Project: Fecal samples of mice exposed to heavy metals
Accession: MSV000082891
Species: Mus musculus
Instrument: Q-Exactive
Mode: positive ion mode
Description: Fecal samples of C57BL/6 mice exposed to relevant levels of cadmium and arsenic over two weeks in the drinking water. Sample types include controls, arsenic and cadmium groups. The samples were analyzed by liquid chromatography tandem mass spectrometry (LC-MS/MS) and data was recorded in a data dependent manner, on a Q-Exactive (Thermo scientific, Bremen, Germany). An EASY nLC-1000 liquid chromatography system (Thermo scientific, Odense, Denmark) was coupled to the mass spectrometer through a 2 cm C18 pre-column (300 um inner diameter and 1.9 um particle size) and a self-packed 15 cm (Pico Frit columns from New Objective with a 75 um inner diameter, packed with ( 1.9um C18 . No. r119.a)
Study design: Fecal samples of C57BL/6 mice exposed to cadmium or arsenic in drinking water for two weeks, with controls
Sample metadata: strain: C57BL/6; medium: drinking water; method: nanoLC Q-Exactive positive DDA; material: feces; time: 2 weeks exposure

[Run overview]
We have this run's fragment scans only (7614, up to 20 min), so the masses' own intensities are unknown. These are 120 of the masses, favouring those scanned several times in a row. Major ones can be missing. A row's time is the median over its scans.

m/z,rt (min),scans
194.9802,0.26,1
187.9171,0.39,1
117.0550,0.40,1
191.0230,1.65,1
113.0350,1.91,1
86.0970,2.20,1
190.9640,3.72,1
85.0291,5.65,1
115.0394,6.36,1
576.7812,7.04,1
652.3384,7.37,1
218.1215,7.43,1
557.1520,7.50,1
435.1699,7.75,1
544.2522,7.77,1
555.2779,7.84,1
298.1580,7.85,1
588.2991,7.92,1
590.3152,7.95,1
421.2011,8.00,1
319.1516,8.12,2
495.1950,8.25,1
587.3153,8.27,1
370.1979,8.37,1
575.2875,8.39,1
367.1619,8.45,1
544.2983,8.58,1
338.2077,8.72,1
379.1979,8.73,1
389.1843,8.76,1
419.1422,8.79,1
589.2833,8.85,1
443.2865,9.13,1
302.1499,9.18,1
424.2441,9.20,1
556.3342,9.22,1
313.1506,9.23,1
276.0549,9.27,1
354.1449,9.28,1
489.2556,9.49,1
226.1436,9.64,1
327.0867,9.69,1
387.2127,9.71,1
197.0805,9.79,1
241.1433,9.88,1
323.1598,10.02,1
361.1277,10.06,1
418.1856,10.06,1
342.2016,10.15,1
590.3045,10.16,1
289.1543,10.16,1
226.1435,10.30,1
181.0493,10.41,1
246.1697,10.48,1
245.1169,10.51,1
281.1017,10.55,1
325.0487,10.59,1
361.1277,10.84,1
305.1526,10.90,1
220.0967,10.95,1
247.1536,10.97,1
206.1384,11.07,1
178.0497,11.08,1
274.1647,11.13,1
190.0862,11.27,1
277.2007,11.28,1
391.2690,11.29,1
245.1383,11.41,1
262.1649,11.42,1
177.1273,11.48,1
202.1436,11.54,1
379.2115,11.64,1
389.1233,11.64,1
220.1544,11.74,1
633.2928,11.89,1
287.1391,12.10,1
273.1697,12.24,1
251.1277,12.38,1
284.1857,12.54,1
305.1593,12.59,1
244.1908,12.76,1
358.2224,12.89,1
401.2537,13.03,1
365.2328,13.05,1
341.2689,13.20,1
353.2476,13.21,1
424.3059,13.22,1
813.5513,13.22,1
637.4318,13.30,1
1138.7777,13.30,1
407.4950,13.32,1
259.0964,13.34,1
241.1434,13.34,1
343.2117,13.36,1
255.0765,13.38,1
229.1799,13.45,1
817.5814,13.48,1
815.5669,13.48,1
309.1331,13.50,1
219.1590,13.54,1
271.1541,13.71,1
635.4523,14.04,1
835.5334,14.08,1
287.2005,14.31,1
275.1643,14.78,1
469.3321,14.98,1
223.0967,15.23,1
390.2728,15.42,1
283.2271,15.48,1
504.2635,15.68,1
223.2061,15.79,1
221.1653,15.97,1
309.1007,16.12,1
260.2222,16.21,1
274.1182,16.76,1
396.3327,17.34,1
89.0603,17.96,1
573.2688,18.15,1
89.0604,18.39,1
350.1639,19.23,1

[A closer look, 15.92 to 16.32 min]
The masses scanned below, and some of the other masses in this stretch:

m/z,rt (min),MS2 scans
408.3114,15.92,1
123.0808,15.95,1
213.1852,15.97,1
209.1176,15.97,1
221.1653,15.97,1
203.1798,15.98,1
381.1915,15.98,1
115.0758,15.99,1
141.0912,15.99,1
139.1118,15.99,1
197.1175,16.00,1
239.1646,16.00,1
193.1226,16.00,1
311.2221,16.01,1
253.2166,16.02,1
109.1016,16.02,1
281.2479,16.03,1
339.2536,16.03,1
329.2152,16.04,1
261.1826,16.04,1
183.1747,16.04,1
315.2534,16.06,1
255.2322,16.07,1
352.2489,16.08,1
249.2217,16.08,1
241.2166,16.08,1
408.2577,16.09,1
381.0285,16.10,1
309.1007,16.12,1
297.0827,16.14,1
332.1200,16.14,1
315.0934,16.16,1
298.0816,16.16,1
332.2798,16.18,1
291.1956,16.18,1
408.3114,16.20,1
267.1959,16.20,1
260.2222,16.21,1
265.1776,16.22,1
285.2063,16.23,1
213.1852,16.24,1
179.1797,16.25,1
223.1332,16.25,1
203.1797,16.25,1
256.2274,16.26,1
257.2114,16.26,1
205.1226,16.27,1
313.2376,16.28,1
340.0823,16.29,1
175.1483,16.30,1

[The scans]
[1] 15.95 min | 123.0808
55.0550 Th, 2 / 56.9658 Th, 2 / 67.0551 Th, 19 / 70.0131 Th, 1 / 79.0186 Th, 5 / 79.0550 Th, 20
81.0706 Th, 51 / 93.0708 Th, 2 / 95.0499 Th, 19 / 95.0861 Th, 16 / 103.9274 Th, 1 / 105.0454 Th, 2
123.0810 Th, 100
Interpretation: Likely formula C8H10O ([M+H]+, ion C8H11O+).
Fragment ions: 55.0550 = C4H7+ (C4H4O lost) | 67.0551 = C5H7+ (C3H4O lost) | 79.0186 = C5H3O+ (C3H8 lost) | 79.0550 = C6H7+ (C2H4O lost) | 81.0706 = C6H9+ (C2H2O lost) | 95.0499 = C6H7O+ (C2H4 lost) | 95.0861 = C7H11+ (CO lost) | 123.0810 = precursor
Possible structures for C8H10O [M+H]+ (probability): 4-Ethylphenol, CCc1ccc(O)cc1, p=7% | 1-Phenylethanol, CC(O)c1ccccc1, p=7% | 2-Ethylphenol, CCc1ccccc1O, p=4% | 2-Methylbenzyl alcohol, Cc1ccccc1CO, p=3% | something else, p=79%

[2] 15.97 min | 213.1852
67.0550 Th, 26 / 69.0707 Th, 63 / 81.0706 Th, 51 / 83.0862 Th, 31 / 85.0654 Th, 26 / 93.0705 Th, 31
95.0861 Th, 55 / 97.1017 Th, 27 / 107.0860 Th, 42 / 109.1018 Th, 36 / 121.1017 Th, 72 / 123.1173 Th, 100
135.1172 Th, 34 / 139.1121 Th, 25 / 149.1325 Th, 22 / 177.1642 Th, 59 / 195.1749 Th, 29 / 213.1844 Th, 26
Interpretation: Likely formula C13H24O2 ([M+H]+, ion C13H25O2+).
Fragment ions: 67.0550 = C5H7+ (C8H18O2 lost) | 69.0707 = C5H9+ (C8H16O2 lost) | 81.0706 = C6H9+ (C7H16O2 lost) | 83.0862 = C6H11+ (C7H14O2 lost) | 85.0654 = C5H9O+ (C8H16O lost) | 93.0705 = C7H9+ | 95.0861 = C7H11+ (C6H14O2 lost) | 97.1017 = C7H13+ (C6H12O2 lost) | 107.0860 = C8H11+ | 109.1018 = C8H13+ (C5H12O2 lost) | 123.1173 = C9H15+ (C4H10O2 lost) | 135.1172 = C10H15+ | 139.1121 = C9H15O+ (C4H10O lost) | 149.1325 = C11H17+ | 177.1642 = C13H21+ (2 H2O lost) | 195.1749 = C13H23O+ (H2O lost) | 213.1844 = precursor

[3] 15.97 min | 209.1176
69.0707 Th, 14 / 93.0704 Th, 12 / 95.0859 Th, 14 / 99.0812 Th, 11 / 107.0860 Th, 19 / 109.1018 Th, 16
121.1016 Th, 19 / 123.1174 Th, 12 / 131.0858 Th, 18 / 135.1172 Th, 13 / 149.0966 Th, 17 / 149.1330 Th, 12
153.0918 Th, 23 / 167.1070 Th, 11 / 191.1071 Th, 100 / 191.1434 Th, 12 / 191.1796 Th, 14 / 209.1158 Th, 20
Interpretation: Likely formula C12H16O3 ([M+H]+, ion C12H17O3+).
Fragment ions: 69.0707 = C5H9+ (C7H8O3 lost) | 93.0704 = C7H9+ (C5H8O3 lost) | 95.0859 = C7H11+ (C5H6O3 lost) | 99.0812 = C6H11O+ (C6H6O2 lost) | 107.0860 = C8H11+ (C4H6O3 lost) | 109.1018 = C8H13+ (C4H4O3 lost) | 121.1016 = C9H13+ (C3H4O3 lost) | 123.1174 = C9H15+ (C3H2O3 lost) | 131.0858 = C10H11+ (C2H6O3 lost) | 135.1172 = C10H15+ (C2H2O3 lost) | 149.0966 = C10H13O+ (C2H4O2 lost) | 153.0918 = C9H13O2+ (C3H4O lost) | 167.1070 = C10H15O2+ (C2H2O lost) | 191.1071 = C12H15O2+ (H2O lost) | 209.1158 = precursor

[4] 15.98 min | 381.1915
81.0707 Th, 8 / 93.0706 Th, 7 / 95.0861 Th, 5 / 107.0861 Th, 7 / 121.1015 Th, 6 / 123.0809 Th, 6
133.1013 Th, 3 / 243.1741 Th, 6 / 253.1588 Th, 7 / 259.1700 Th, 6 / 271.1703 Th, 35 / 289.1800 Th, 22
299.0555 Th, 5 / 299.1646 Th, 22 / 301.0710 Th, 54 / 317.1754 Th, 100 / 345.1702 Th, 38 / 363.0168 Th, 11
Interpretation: Likely formula C20H28O7 ([M+H]+, ion C20H29O7+).
Fragment ions: 81.0707 = C6H9+ | 93.0706 = C7H9+ | 95.0861 = C7H11+ | 107.0861 = C8H11+ | 121.1015 = C9H13+ | 123.0809 = C8H11O+ | 243.1741 = C17H23O+ (C3H6O6 lost) | 253.1588 = C18H21O+ | 259.1700 = C17H23O2+ (C3H6O5 lost) | 271.1703 = C18H23O2+ (C2H6O5 lost) | 289.1800 = C18H25O3+ (C2H4O4 lost) | 299.1646 = C19H23O3+ | 317.1754 = C19H25O4+ (CH2O2 + H2O lost) | 345.1702 = C20H25O5+ (2 H2O lost)

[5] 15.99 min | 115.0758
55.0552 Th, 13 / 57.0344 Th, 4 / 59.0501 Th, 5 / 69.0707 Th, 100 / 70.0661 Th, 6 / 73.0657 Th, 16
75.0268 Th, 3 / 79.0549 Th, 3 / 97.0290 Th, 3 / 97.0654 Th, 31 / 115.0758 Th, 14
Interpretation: The ion is C6H11O2+.
Fragment ions: 55.0552 = C4H7+ (C2H4O2 lost) | 57.0344 = C3H5O+ (C3H6O lost) | 59.0501 = C3H7O+ (C3H4O lost) | 69.0707 = C5H9+ (CH2O2 lost) | 73.0657 = C4H9O+ (C2H2O lost) | 97.0654 = C6H9O+ (H2O lost) | 115.0758 = precursor

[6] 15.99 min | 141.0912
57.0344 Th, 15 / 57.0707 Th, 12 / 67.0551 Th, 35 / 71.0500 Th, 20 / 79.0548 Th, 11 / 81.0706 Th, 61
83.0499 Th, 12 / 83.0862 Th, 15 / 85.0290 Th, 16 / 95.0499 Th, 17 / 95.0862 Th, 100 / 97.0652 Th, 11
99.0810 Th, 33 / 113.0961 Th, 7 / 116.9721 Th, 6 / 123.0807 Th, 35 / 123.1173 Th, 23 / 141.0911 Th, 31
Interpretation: The ion is C8H13O2+.
Fragment ions: 57.0344 = C3H5O+ (C5H8O lost) | 57.0707 = C4H9+ (C4H4O2 lost) | 67.0551 = C5H7+ (C3H6O2 lost) | 71.0500 = C4H7O+ (C4H6O lost) | 79.0548 = C6H7+ (C2H6O2 lost) | 81.0706 = C6H9+ (C2H4O2 lost) | 83.0499 = C5H7O+ (C3H6O lost) | 83.0862 = C6H11+ (C2H2O2 lost) | 85.0290 = C4H5O2+ (C4H8 lost) | 95.0499 = C6H7O+ (C2H6O lost) | 95.0862 = C7H11+ (CH2O2 lost) | 97.0652 = C6H9O+ (C2H4O lost) | 99.0810 = C6H11O+ (C2H2O lost) | 113.0961 = C7H13O+ (CO lost) | 123.0807 = C8H11O+ (H2O lost) | 141.0911 = precursor

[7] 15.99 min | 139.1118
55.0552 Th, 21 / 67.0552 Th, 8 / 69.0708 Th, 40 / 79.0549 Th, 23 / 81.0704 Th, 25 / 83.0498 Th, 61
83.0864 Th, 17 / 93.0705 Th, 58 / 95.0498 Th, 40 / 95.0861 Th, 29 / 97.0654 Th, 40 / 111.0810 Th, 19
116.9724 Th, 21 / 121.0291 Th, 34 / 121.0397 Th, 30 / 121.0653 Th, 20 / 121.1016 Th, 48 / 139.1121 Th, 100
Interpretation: The ion is C9H15O+.
Fragment ions: 55.0552 = C4H7+ (C5H8O lost) | 67.0552 = C5H7+ (C4H8O lost) | 69.0708 = C5H9+ (C4H6O lost) | 79.0549 = C6H7+ (C3H8O lost) | 81.0704 = C6H9+ (C3H6O lost) | 83.0498 = C5H7O+ (C4H8 lost) | 83.0864 = C6H11+ (C3H4O lost) | 93.0705 = C7H9+ (C2H6O lost) | 95.0498 = C6H7O+ (C3H8 lost) | 95.0861 = C7H11+ (C2H4O lost) | 97.0654 = C6H9O+ (C3H6 lost) | 111.0810 = C7H11O+ (C2H4 lost) | 121.1016 = C9H13+ (H2O lost) | 139.1121 = precursor

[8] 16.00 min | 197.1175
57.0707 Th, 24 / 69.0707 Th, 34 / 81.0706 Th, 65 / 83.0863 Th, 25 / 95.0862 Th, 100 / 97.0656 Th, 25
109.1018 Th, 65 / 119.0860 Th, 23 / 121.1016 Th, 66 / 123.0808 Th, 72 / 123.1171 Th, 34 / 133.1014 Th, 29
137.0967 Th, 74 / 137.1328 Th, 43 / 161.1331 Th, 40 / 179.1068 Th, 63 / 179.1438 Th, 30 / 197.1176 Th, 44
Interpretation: The ion is C11H17O3+.
Fragment ions: 57.0707 = C4H9+ (C7H8O3 lost) | 69.0707 = C5H9+ (C6H8O3 lost) | 81.0706 = C6H9+ (C5H8O3 lost) | 83.0863 = C6H11+ (C5H6O3 lost) | 95.0862 = C7H11+ (C4H6O3 lost) | 97.0656 = C6H9O+ (C5H8O2 lost) | 109.1018 = C8H13+ (C3H4O3 lost) | 119.0860 = C9H11+ (C2H6O3 lost) | 121.1016 = C9H13+ (C2H4O3 lost) | 123.0808 = C8H11O+ (C3H6O2 lost) | 123.1171 = C9H15+ (C2H2O3 lost) | 133.1014 = C10H13+ (CH2O2 + H2O lost) | 137.0967 = C9H13O+ (C2H4O2 lost) | 179.1068 = C11H15O2+ (H2O lost) | 197.1176 = precursor

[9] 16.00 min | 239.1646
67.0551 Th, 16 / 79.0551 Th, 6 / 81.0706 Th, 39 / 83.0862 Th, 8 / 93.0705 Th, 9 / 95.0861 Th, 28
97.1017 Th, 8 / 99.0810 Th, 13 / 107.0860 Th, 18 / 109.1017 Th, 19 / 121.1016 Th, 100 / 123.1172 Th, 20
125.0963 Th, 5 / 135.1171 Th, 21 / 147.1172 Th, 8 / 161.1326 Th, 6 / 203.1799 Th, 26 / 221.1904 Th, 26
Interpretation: The ion is C14H23O3+.
Fragment ions: 67.0551 = C5H7+ (C9H16O3 lost) | 79.0551 = C6H7+ (C8H16O3 lost) | 81.0706 = C6H9+ (C8H14O3 lost) | 83.0862 = C6H11+ (C8H12O3 lost) | 93.0705 = C7H9+ (C7H14O3 lost) | 95.0861 = C7H11+ (C7H12O3 lost) | 97.1017 = C7H13+ (C7H10O3 lost) | 99.0810 = C6H11O+ (C8H12O2 lost) | 107.0860 = C8H11+ (C6H12O3 lost) | 109.1017 = C8H13+ (C6H10O3 lost) | 121.1016 = C9H13+ (C5H10O3 lost) | 123.1172 = C9H15+ (C5H8O3 lost) | 125.0963 = C8H13O+ (C6H10O2 lost) | 135.1171 = C10H15+ (C4H8O3 lost) | 147.1172 = C11H15+ (C3H8O3 lost) | 161.1326 = C12H17+ (C2H6O3 lost)

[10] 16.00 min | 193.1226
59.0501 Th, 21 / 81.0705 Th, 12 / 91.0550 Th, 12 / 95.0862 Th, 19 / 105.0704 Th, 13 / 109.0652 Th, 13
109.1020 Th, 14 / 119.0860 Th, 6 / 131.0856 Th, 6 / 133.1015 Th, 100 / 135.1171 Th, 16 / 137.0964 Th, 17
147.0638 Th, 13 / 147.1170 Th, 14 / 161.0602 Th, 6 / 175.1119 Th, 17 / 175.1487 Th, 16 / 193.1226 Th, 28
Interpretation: The ion is C12H17O2+.
Fragment ions: 59.0501 = C3H7O+ (C9H10O lost) | 81.0705 = C6H9+ (C6H8O2 lost) | 91.0550 = C7H7+ (C5H10O2 lost) | 95.0862 = C7H11+ (C5H6O2 lost) | 105.0704 = C8H9+ (C4H8O2 lost) | 109.0652 = C7H9O+ (C5H8O lost) | 109.1020 = C8H13+ (C4H4O2 lost) | 119.0860 = C9H11+ (C3H6O2 lost) | 131.0856 = C10H11+ (C2H6O2 lost) | 133.1015 = C10H13+ (C2H4O2 lost) | 135.1171 = C10H15+ (C2H2O2 lost) | 137.0964 = C9H13O+ (C3H4O lost) | 147.1170 = C11H15+ (CH2O2 lost) | 175.1119 = C12H15O+ (H2O lost) | 193.1226 = precursor

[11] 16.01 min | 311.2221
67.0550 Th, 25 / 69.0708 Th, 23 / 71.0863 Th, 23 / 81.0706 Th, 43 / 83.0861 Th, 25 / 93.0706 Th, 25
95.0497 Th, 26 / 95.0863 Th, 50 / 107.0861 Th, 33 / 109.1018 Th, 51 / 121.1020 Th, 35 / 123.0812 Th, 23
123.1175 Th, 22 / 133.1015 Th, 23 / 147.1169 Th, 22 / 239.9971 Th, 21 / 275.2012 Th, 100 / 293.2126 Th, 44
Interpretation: The ion is C18H31O4+. Class: Fatty Acyls.
Fragment ions: 67.0550 = C5H7+ | 69.0708 = C5H9+ | 71.0863 = C5H11+ | 81.0706 = C6H9+ | 83.0861 = C6H11+ | 93.0706 = C7H9+ | 95.0497 = C6H7O+ | 95.0863 = C7H11+ | 107.0861 = C8H11+ | 109.1018 = C8H13+ | 121.1020 = C9H13+ (C9H18O4 lost) | 123.0812 = C8H11O+ (C10H20O3 lost) | 123.1175 = C9H15+ (C9H16O4 lost) | 133.1015 = C10H13+ (C8H18O4 lost) | 147.1169 = C11H15+ (C7H16O4 lost) | 275.2012 = C18H27O2+ (2 H2O lost) | 293.2126 = C18H29O3+ (H2O lost)

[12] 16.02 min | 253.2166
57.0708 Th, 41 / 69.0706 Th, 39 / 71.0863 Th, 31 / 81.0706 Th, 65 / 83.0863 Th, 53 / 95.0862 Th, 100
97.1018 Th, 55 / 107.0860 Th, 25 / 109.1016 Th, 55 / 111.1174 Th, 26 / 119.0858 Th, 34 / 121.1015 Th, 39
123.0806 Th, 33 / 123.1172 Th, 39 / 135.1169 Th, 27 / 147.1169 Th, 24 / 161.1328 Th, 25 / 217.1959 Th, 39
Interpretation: The ion is C16H29O2+.
Fragment ions: 57.0708 = C4H9+ (C12H20O2 lost) | 69.0706 = C5H9+ (C11H20O2 lost) | 71.0863 = C5H11+ (C11H18O2 lost) | 81.0706 = C6H9+ (C10H20O2 lost) | 83.0863 = C6H11+ (C10H18O2 lost) | 95.0862 = C7H11+ (C9H18O2 lost) | 97.1018 = C7H13+ (C9H16O2 lost) | 107.0860 = C8H11+ (C8H18O2 lost) | 109.1016 = C8H13+ (C8H16O2 lost) | 111.1174 = C8H15+ (C8H14O2 lost) | 119.0858 = C9H11+ | 121.1015 = C9H13+ (C7H16O2 lost) | 123.0806 = C8H11O+ (C8H18O lost) | 123.1172 = C9H15+ (C7H14O2 lost) | 135.1169 = C10H15+ (C6H14O2 lost) | 217.1959 = C16H25+ (2 H2O lost)

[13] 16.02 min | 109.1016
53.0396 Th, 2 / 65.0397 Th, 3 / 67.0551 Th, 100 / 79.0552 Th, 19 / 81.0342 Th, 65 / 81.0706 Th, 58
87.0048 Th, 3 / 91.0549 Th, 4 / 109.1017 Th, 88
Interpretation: The ion is C8H13+.
Fragment ions: 67.0551 = C5H7+ (C3H6 lost) | 79.0552 = C6H7+ (C2H6 lost) | 81.0706 = C6H9+ (C2H4 lost) | 109.1017 = precursor

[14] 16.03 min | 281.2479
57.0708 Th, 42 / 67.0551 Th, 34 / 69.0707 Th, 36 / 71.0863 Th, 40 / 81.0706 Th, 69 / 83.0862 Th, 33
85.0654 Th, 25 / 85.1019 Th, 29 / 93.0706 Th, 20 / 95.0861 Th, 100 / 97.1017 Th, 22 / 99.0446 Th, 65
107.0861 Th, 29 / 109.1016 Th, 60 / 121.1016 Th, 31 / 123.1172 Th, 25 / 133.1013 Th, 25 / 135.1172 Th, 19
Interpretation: The ion is C18H33O2+.
Fragment ions: 57.0708 = C4H9+ | 67.0551 = C5H7+ | 69.0707 = C5H9+ | 71.0863 = C5H11+ | 81.0706 = C6H9+ | 83.0862 = C6H11+ (C12H22O2 lost) | 85.0654 = C5H9O+ (C13H24O lost) | 85.1019 = C6H13+ (C12H20O2 lost) | 93.0706 = C7H9+ (C11H24O2 lost) | 95.0861 = C7H11+ (C11H22O2 lost) | 97.1017 = C7H13+ (C11H20O2 lost) | 99.0446 = C5H7O2+ (C13H26 lost) | 107.0861 = C8H11+ (C10H22O2 lost) | 109.1016 = C8H13+ (C10H20O2 lost) | 121.1016 = C9H13+ (C9H20O2 lost) | 123.1172 = C9H15+ (C9H18O2 lost) | 133.1013 = C10H13+ | 135.1172 = C10H15+ (C8H18O2 lost)
Possible structures for C18H32O2 [M+H]+ (probability): octadec-9-ene-2,5-dione, CCCCCCCCC=CCCCC(=O)CCC(C)=O, p=6% | something else, p=94%

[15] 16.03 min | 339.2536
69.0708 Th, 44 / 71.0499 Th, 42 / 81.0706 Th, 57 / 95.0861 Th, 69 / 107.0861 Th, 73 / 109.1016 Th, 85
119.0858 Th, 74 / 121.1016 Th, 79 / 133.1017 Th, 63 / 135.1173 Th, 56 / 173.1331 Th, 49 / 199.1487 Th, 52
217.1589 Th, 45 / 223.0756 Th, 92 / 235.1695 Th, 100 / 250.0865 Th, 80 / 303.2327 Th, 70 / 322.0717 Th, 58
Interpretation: The ion is C20H35O4+.
Fragment ions: 69.0708 = C5H9+ | 71.0499 = C4H7O+ | 81.0706 = C6H9+ | 95.0861 = C7H11+ | 107.0861 = C8H11+ | 109.1016 = C8H13+ | 119.0858 = C9H11+ | 121.1016 = C9H13+ | 133.1017 = C10H13+ | 135.1173 = C10H15+ | 173.1331 = C13H17+ | 235.1695 = C15H23O2+ (C5H12O2 lost) | 303.2327 = C20H31O2+ (2 H2O lost)

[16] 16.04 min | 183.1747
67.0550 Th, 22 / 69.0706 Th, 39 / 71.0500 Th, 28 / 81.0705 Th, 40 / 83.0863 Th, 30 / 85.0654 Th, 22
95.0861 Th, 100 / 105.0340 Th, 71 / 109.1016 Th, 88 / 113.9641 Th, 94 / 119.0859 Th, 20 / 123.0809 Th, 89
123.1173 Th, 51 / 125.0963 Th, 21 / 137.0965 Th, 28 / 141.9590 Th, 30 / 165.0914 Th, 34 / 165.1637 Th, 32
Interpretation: Likely formula C12H22O ([M+H]+, ion C12H23O+).
Fragment ions: 67.0550 = C5H7+ (C7H16O lost) | 69.0706 = C5H9+ (C7H14O lost) | 71.0500 = C4H7O+ (C8H16 lost) | 81.0705 = C6H9+ (C6H14O lost) | 83.0863 = C6H11+ (C6H12O lost) | 85.0654 = C5H9O+ (C7H14 lost) | 95.0861 = C7H11+ (C5H12O lost) | 109.1016 = C8H13+ (C4H10O lost) | 123.1173 = C9H15+ (C3H8O lost) | 125.0963 = C8H13O+ (C4H10 lost) | 165.1637 = C12H21+ (H2O lost)

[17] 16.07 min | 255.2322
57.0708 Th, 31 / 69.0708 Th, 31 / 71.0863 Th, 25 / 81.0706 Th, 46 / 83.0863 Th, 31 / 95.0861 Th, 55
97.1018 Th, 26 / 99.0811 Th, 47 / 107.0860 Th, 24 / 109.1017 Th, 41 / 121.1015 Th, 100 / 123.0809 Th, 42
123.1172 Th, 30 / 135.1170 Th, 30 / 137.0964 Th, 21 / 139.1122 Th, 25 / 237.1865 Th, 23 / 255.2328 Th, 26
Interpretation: The ion is C16H31O2+.
Fragment ions: 57.0708 = C4H9+ (C12H22O2 lost) | 69.0708 = C5H9+ (C11H22O2 lost) | 71.0863 = C5H11+ (C11H20O2 lost) | 81.0706 = C6H9+ (C10H22O2 lost) | 83.0863 = C6H11+ (C10H20O2 lost) | 95.0861 = C7H11+ (C9H20O2 lost) | 97.1018 = C7H13+ (C9H18O2 lost) | 99.0811 = C6H11O+ (C10H20O lost) | 107.0860 = C8H11+ | 109.1017 = C8H13+ (C8H18O2 lost) | 121.1015 = C9H13+ | 123.0809 = C8H11O+ | 123.1172 = C9H15+ (C7H16O2 lost) | 135.1170 = C10H15+ | 137.0964 = C9H13O+ | 139.1122 = C9H15O+ (C7H16O lost) | 255.2328 = precursor

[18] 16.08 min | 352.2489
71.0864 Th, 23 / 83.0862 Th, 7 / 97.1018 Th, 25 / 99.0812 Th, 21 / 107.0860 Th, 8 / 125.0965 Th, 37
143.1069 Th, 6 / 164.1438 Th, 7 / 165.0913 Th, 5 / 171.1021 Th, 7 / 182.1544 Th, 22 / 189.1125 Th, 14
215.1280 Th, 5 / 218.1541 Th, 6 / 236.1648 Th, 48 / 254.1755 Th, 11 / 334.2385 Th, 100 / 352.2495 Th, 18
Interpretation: The ion is C20H34NO4+.
Fragment ions: 71.0864 = C5H11+ | 83.0862 = C6H11+ | 97.1018 = C7H13+ | 99.0812 = C6H11O+ | 107.0860 = C8H11+ | 125.0965 = C8H13O+ | 143.1069 = C8H15O2+ | 164.1438 = C11H18N+ (C9H16O4 lost) | 165.0913 = C10H13O2+ (C10H21NO2 lost) | 171.1021 = C9H15O3+ (C11H19NO lost) | 182.1544 = C11H20NO+ (C9H14O3 lost) | 189.1125 = C9H17O4+ (C11H17N lost) | 215.1280 = C11H19O4+ (C9H15N lost) | 218.1541 = C14H20NO+ (C6H14O3 lost) | 236.1648 = C14H22NO2+ (C6H12O2 lost) | 254.1755 = C14H24NO3+ (C6H10O lost) | 334.2385 = C20H32NO3+ (H2O lost) | 352.2495 = precursor

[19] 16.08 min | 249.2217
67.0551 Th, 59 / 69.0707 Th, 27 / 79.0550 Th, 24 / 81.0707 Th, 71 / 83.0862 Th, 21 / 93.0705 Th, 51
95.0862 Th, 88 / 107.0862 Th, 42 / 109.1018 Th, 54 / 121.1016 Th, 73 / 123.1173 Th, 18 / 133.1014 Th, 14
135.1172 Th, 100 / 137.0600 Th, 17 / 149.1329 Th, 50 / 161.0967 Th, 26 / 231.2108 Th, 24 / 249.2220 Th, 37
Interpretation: The ion is C17H29O+.
Fragment ions: 67.0551 = C5H7+ (C12H22O lost) | 69.0707 = C5H9+ (C12H20O lost) | 79.0550 = C6H7+ (C11H22O lost) | 81.0707 = C6H9+ (C11H20O lost) | 83.0862 = C6H11+ (C11H18O lost) | 93.0705 = C7H9+ (C10H20O lost) | 95.0862 = C7H11+ (C10H18O lost) | 107.0862 = C8H11+ (C9H18O lost) | 109.1018 = C8H13+ (C9H16O lost) | 121.1016 = C9H13+ (C8H16O lost) | 123.1173 = C9H15+ (C8H14O lost) | 133.1014 = C10H13+ (C7H16O lost) | 135.1172 = C10H15+ (C7H14O lost) | 149.1329 = C11H17+ (C6H12O lost) | 231.2108 = C17H27+ (H2O lost) | 249.2220 = precursor

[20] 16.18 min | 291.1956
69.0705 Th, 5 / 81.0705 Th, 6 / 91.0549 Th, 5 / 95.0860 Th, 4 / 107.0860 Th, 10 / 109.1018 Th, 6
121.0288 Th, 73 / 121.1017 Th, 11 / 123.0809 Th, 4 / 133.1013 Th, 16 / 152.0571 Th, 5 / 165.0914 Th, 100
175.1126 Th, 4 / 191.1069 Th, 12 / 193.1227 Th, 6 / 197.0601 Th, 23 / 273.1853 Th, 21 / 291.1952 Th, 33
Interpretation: The ion is C18H27O3+.
Fragment ions: 69.0705 = C5H9+ | 81.0705 = C6H9+ | 91.0549 = C7H7+ | 95.0860 = C7H11+ (C11H16O3 lost) | 107.0860 = C8H11+ (C10H16O3 lost) | 109.1018 = C8H13+ (C10H14O3 lost) | 121.0288 = C7H5O2+ (C11H22O lost) | 121.1017 = C9H13+ (C9H14O3 lost) | 123.0809 = C8H11O+ (C10H16O2 lost) | 133.1013 = C10H13+ (C8H14O3 lost) | 165.0914 = C10H13O2+ (C8H14O lost) | 175.1126 = C12H15O+ (C6H12O2 lost) | 191.1069 = C12H15O2+ (C6H12O lost) | 193.1227 = C12H17O2+ (C6H10O lost) | 273.1853 = C18H25O2+ (H2O lost) | 291.1952 = precursor

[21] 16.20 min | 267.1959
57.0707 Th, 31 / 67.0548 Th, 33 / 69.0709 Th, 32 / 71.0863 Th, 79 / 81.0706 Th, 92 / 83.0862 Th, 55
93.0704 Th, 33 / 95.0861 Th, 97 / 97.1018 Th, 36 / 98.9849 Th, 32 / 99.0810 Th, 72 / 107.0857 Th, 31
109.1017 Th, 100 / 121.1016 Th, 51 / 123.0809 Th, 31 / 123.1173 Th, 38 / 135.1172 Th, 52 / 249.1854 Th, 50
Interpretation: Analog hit: FA 18:3;O | [M+H]+ | delta -28.0313 | -C2H4. (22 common, 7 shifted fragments) So [M+H]+ of C16H26O3. The link is tentative.
Fragment ions: 57.0707 = C4H9+ | 67.0548 = C5H7+ | 69.0709 = C5H9+ (C11H18O3 lost) | 71.0863 = C5H11+ (C11H16O3 lost) | 81.0706 = C6H9+ (C10H18O3 lost) | 83.0862 = C6H11+ (C10H16O3 lost) | 93.0704 = C7H9+ (C9H18O3 lost) | 95.0861 = C7H11+ (C9H16O3 lost) | 97.1018 = C7H13+ (C9H14O3 lost) | 99.0810 = C6H11O+ (C10H16O2 lost) | 107.0857 = C8H11+ (C8H16O3 lost) | 109.1017 = C8H13+ (C8H14O3 lost) | 121.1016 = C9H13+ (C7H14O3 lost) | 123.0809 = C8H11O+ (C8H16O2 lost) | 123.1173 = C9H15+ (C7H12O3 lost) | 135.1172 = C10H15+ (C6H12O3 lost) | 249.1854 = C16H25O2+ (H2O lost)

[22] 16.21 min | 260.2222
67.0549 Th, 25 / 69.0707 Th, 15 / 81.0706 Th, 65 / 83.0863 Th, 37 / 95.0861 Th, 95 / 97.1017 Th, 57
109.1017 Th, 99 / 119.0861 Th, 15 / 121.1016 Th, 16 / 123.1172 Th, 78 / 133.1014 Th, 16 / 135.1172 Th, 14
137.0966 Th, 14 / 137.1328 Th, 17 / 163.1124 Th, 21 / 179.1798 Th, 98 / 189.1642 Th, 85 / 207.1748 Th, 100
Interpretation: Level 3: related to the [M+NH4]+ ion of Nephrosteranic acid, CCCCCCCCCCCC1OC(=O)C(C)C1C(=O)O, with -C3H4O (-56.0262 Da). 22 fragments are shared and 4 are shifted. So [M+NH4]+ of C14H26O3. The scaffold is a hypothesis.
Fragment ions: 67.0549 = C5H7+ | 69.0707 = C5H9+ (C9H21NO3 lost) | 81.0706 = C6H9+ | 83.0863 = C6H11+ (C8H19NO3 lost) | 95.0861 = C7H11+ | 97.1017 = C7H13+ (C7H17NO3 lost) | 109.1017 = C8H13+ | 119.0861 = C9H11+ | 121.1016 = C9H13+ | 123.1172 = C9H15+ | 133.1014 = C10H13+ | 135.1172 = C10H15+ | 137.0966 = C9H13O+ | 137.1328 = C10H17+ | 179.1798 = C13H23+ | 189.1642 = C14H21+ | 207.1748 = C14H23O+ (2 H2O + NH3 lost)

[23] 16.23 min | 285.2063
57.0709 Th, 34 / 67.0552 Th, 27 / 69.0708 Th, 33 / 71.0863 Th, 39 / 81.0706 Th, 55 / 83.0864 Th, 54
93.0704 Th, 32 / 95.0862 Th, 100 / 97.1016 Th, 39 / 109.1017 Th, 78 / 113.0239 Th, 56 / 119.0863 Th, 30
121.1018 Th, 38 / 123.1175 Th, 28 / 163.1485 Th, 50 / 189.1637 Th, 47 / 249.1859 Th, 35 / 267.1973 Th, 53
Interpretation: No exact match. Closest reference: Nephromopsic acid, CCCCCCCCCCCCCC1OC(=O)C(C)C1C(=O)O ([M+H]+ 327.2530), shifted by -42.0470 (-C3H6). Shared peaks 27, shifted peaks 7. Ion C16H29O4+, neutral C16H28O4. Treat the relationship as a lead only.
Fragment ions: 57.0709 = C4H9+ | 67.0552 = C5H7+ | 69.0708 = C5H9+ | 71.0863 = C5H11+ | 81.0706 = C6H9+ | 83.0864 = C6H11+ | 93.0704 = C7H9+ (C9H20O4 lost) | 95.0862 = C7H11+ (C9H18O4 lost) | 97.1016 = C7H13+ (C9H16O4 lost) | 109.1017 = C8H13+ (C8H16O4 lost) | 113.0239 = C5H5O3+ (C11H24O lost) | 119.0863 = C9H11+ | 121.1018 = C9H13+ (C7H16O4 lost) | 123.1175 = C9H15+ (C7H14O4 lost) | 189.1637 = C14H21+ | 249.1859 = C16H25O2+ (2 H2O lost) | 267.1973 = C16H27O3+ (H2O lost)

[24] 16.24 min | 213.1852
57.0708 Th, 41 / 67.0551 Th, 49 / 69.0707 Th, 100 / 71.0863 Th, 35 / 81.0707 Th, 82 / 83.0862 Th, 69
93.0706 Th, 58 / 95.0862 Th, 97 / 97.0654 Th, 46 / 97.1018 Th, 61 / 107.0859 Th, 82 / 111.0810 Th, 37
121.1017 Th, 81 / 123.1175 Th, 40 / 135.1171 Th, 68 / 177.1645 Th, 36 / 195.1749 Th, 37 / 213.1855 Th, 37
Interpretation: Level 3: related to the [M+H-H2O]+ ion of 16-hydroxypalmitic acid, O=C(O)CCCCCCCCCCCCCCCO, with -C3H6 (-42.0470 Da). (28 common, 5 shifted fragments) Ion formula C13H25O2+. The scaffold is a hypothesis.
Fragment ions: 57.0708 = C4H9+ (C9H16O2 lost) | 67.0551 = C5H7+ (C8H18O2 lost) | 69.0707 = C5H9+ (C8H16O2 lost) | 71.0863 = C5H11+ (C8H14O2 lost) | 81.0707 = C6H9+ (C7H16O2 lost) | 83.0862 = C6H11+ (C7H14O2 lost) | 93.0706 = C7H9+ | 95.0862 = C7H11+ (C6H14O2 lost) | 97.0654 = C6H9O+ (C7H16O lost) | 97.1018 = C7H13+ (C6H12O2 lost) | 107.0859 = C8H11+ | 111.0810 = C7H11O+ (C6H14O lost) | 123.1175 = C9H15+ (C4H10O2 lost) | 135.1171 = C10H15+ | 177.1645 = C13H21+ (2 H2O lost) | 195.1749 = C13H23O+ (H2O lost) | 213.1855 = precursor

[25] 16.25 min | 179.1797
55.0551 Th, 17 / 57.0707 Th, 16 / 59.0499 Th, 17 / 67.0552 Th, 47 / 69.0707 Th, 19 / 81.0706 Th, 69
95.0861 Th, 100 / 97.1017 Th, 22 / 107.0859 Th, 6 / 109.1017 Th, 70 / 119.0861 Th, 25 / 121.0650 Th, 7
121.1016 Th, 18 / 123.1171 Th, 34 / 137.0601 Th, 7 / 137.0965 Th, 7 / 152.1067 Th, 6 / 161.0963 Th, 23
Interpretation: The ion is C13H23+.
Fragment ions: 55.0551 = C4H7+ (C9H16 lost) | 57.0707 = C4H9+ (C9H14 lost) | 67.0552 = C5H7+ (C8H16 lost) | 69.0707 = C5H9+ (C8H14 lost) | 81.0706 = C6H9+ (C7H14 lost) | 95.0861 = C7H11+ (C6H12 lost) | 97.1017 = C7H13+ (C6H10 lost) | 107.0859 = C8H11+ (C5H12 lost) | 109.1017 = C8H13+ (C5H10 lost) | 121.1016 = C9H13+ (C4H10 lost) | 123.1171 = C9H15+ (C4H8 lost)

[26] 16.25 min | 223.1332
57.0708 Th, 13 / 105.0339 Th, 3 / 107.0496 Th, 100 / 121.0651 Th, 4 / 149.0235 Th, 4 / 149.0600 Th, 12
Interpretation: Likely formula C13H18O3 ([M+H]+, ion C13H19O3+).
Fragment ions: 57.0708 = C4H9+ (C9H10O3 lost) | 107.0496 = C7H7O+ (C6H12O2 lost) | 121.0651 = C8H9O+ (C5H10O2 lost) | 149.0600 = C9H9O2+ (C4H10O lost)
Possible structures for C13H18O3 [M+H]+ (probability): 2-methylpropyl 3-(4-hydroxyphenyl)propanoate, CC(C)COC(=O)CCc1ccc(O)cc1, p=19% | something else, p=81%

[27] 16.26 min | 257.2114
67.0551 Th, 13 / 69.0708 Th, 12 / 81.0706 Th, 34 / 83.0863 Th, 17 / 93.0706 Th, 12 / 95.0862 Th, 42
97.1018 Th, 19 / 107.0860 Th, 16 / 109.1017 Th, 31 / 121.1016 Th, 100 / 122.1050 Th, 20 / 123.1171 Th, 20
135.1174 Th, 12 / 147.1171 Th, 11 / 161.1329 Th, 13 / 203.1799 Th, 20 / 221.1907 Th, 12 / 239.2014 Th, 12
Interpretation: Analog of FA 16:1; mass difference +1.9793, +O -CH2. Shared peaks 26, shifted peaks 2. Formula C15H28O3, [M+H]+. The link is tentative.
Fragment ions: 67.0551 = C5H7+ (C10H22O3 lost) | 69.0708 = C5H9+ (C10H20O3 lost) | 81.0706 = C6H9+ (C9H20O3 lost) | 83.0863 = C6H11+ (C9H18O3 lost) | 93.0706 = C7H9+ | 95.0862 = C7H11+ (C8H18O3 lost) | 97.1018 = C7H13+ (C8H16O3 lost) | 107.0860 = C8H11+ | 109.1017 = C8H13+ (C7H16O3 lost) | 121.1016 = C9H13+ | 123.1171 = C9H15+ (C6H14O3 lost) | 135.1174 = C10H15+ | 221.1907 = C15H25O+ (2 H2O lost) | 239.2014 = C15H27O2+ (H2O lost)

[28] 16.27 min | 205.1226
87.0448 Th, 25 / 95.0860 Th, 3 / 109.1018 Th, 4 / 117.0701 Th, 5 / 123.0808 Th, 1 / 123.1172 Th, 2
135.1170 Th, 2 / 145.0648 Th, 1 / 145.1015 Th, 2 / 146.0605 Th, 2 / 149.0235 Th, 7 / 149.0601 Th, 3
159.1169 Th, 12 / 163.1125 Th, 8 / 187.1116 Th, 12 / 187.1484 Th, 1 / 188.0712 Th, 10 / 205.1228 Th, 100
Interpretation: The ion is C13H17O2+.
Fragment ions: 87.0448 = C4H7O2+ (C9H10 lost) | 95.0860 = C7H11+ (C6H6O2 lost) | 109.1018 = C8H13+ (C5H4O2 lost) | 117.0701 = C9H9+ (C4H8O2 lost) | 123.0808 = C8H11O+ (C5H6O lost) | 123.1172 = C9H15+ (C4H2O2 lost) | 135.1170 = C10H15+ (C3H2O2 lost) | 145.0648 = C10H9O+ (C3H8O lost) | 145.1015 = C11H13+ (C2H4O2 lost) | 149.0601 = C9H9O2+ (C4H8 lost) | 159.1169 = C12H15+ (CH2O2 lost) | 163.1125 = C11H15O+ (C2H2O lost) | 187.1116 = C13H15O+ (H2O lost) | 205.1228 = precursor

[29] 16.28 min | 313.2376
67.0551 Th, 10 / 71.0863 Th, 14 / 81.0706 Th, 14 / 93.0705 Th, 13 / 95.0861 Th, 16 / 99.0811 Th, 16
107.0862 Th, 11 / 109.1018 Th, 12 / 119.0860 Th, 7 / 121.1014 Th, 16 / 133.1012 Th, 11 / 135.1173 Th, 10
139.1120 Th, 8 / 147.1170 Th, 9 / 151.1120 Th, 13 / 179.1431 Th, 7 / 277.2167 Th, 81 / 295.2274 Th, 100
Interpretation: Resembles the [M+H-H2O]+ spectrum of FA 18:2;O3 (m/z 311.2217); the precursor differs by +H2. 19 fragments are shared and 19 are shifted. That gives C18H33O4+. Probably two more hydrogens (a reduced form); the site is not known. The link is tentative.
Fragment ions: 67.0551 = C5H7+ | 71.0863 = C5H11+ | 81.0706 = C6H9+ | 93.0705 = C7H9+ | 95.0861 = C7H11+ | 99.0811 = C6H11O+ | 107.0862 = C8H11+ | 109.1018 = C8H13+ | 119.0860 = C9H11+ | 121.1014 = C9H13+ (C9H20O4 lost) | 133.1012 = C10H13+ | 135.1173 = C10H15+ (C8H18O4 lost) | 139.1120 = C9H15O+ (C9H18O3 lost) | 147.1170 = C11H15+ | 151.1120 = C10H15O+ (C8H18O3 lost) | 179.1431 = C12H19O+ (C6H14O3 lost) | 277.2167 = C18H29O2+ (2 H2O lost) | 295.2274 = C18H31O3+ (H2O lost)

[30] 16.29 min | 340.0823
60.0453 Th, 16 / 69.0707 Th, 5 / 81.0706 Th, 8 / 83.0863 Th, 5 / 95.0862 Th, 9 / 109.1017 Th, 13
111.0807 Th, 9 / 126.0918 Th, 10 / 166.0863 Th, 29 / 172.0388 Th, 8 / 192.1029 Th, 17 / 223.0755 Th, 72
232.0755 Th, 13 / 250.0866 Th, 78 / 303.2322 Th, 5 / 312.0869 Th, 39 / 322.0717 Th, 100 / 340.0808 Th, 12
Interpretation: Likely formula C18H13NO6 ([M+H]+, ion C18H14NO6+).
Fragment ions: 60.0453 = C2H6NO+ | 223.0755 = C15H11O2+ (C3H3NO4 lost) | 232.0755 = C16H10NO+ (C2H4O5 lost) | 250.0866 = C16H12NO2+ (C2H2O4 lost) | 312.0869 = C17H14NO5+ (CO lost) | 322.0717 = C18H12NO5+ (H2O lost) | 340.0808 = precursor

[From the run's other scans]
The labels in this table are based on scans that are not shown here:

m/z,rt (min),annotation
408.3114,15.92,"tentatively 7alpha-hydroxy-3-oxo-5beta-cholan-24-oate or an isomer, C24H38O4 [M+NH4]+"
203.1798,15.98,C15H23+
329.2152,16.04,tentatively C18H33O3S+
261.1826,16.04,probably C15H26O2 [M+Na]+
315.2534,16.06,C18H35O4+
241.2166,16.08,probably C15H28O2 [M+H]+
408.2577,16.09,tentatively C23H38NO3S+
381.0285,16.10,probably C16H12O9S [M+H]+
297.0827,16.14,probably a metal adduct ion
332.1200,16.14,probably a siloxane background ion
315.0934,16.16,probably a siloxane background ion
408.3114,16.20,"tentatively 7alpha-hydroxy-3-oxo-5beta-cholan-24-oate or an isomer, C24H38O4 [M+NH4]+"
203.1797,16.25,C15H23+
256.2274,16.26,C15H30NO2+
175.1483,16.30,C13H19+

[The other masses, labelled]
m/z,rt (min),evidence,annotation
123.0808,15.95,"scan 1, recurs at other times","probably C8H10O [M+H]+ (perhaps background, or a peak's tail)"
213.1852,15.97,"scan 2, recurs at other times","probably C13H24O2 [M+H]+ (perhaps background, or a peak's tail)"
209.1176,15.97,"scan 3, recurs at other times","probably C12H16O3 [M+H]+ (perhaps background, or a peak's tail)"
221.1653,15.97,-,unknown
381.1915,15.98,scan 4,probably C20H28O7 [M+H]+
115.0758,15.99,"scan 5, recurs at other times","C6H11O2+ (perhaps background, or a peak's tail)"
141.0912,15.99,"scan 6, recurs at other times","C8H13O2+ (perhaps background, or a peak's tail)"
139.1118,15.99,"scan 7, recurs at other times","C9H15O+ (perhaps background, or a peak's tail)"
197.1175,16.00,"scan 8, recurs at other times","C11H17O3+ (perhaps background, or a peak's tail)"
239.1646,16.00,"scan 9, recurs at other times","C14H23O3+ (perhaps background, or a peak's tail)"
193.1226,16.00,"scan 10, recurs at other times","C12H17O2+ (perhaps background, or a peak's tail)"
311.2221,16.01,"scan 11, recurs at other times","C18H31O4+ (perhaps background, or a peak's tail)"
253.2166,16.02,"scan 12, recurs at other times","C16H29O2+ (perhaps background, or a peak's tail)"
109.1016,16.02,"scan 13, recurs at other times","C8H13+ (perhaps background, or a peak's tail)"
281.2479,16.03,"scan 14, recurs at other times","C18H33O2+ (perhaps background, or a peak's tail)"
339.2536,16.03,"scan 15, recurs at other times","C20H35O4+ (perhaps background, or a peak's tail)"
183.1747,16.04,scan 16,probably C12H22O [M+H]+
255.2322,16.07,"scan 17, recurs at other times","C16H31O2+ (perhaps background, or a peak's tail)"
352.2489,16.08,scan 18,C20H34NO4+
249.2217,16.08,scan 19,C17H29O+
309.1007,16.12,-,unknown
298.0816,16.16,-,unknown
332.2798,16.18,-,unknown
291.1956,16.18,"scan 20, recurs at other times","C18H27O3+ (perhaps background, or a peak's tail)"
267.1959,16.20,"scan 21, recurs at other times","probably C16H26O3 [M+H]+ (perhaps background, or a peak's tail)"
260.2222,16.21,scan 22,probably C14H26O3 [M+NH4]+
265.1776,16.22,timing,probably [M+Na]+ of the molecule that gives 260.2222 (C14H26O3)
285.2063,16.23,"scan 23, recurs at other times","probably C16H28O4 [M+H]+ (perhaps background, or a peak's tail)"
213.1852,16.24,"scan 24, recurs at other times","C13H25O2+ (perhaps background, or a peak's tail)"
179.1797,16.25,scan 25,C13H23+
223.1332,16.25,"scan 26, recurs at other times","probably C13H18O3 [M+H]+ (perhaps background, or a peak's tail)"
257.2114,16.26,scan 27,probably C15H28O3 [M+H]+
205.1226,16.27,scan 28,C13H17O2+
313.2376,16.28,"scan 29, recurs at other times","C18H33O4+ (perhaps background, or a peak's tail)"
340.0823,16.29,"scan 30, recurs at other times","probably C18H13NO6 [M+H]+ (perhaps background, or a peak's tail)"

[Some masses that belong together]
- At 16.21 min, 2 masses probably come from one molecule, C14H26O3: 260.2222 [M+NH4]+ and 265.1776 [M+Na]+.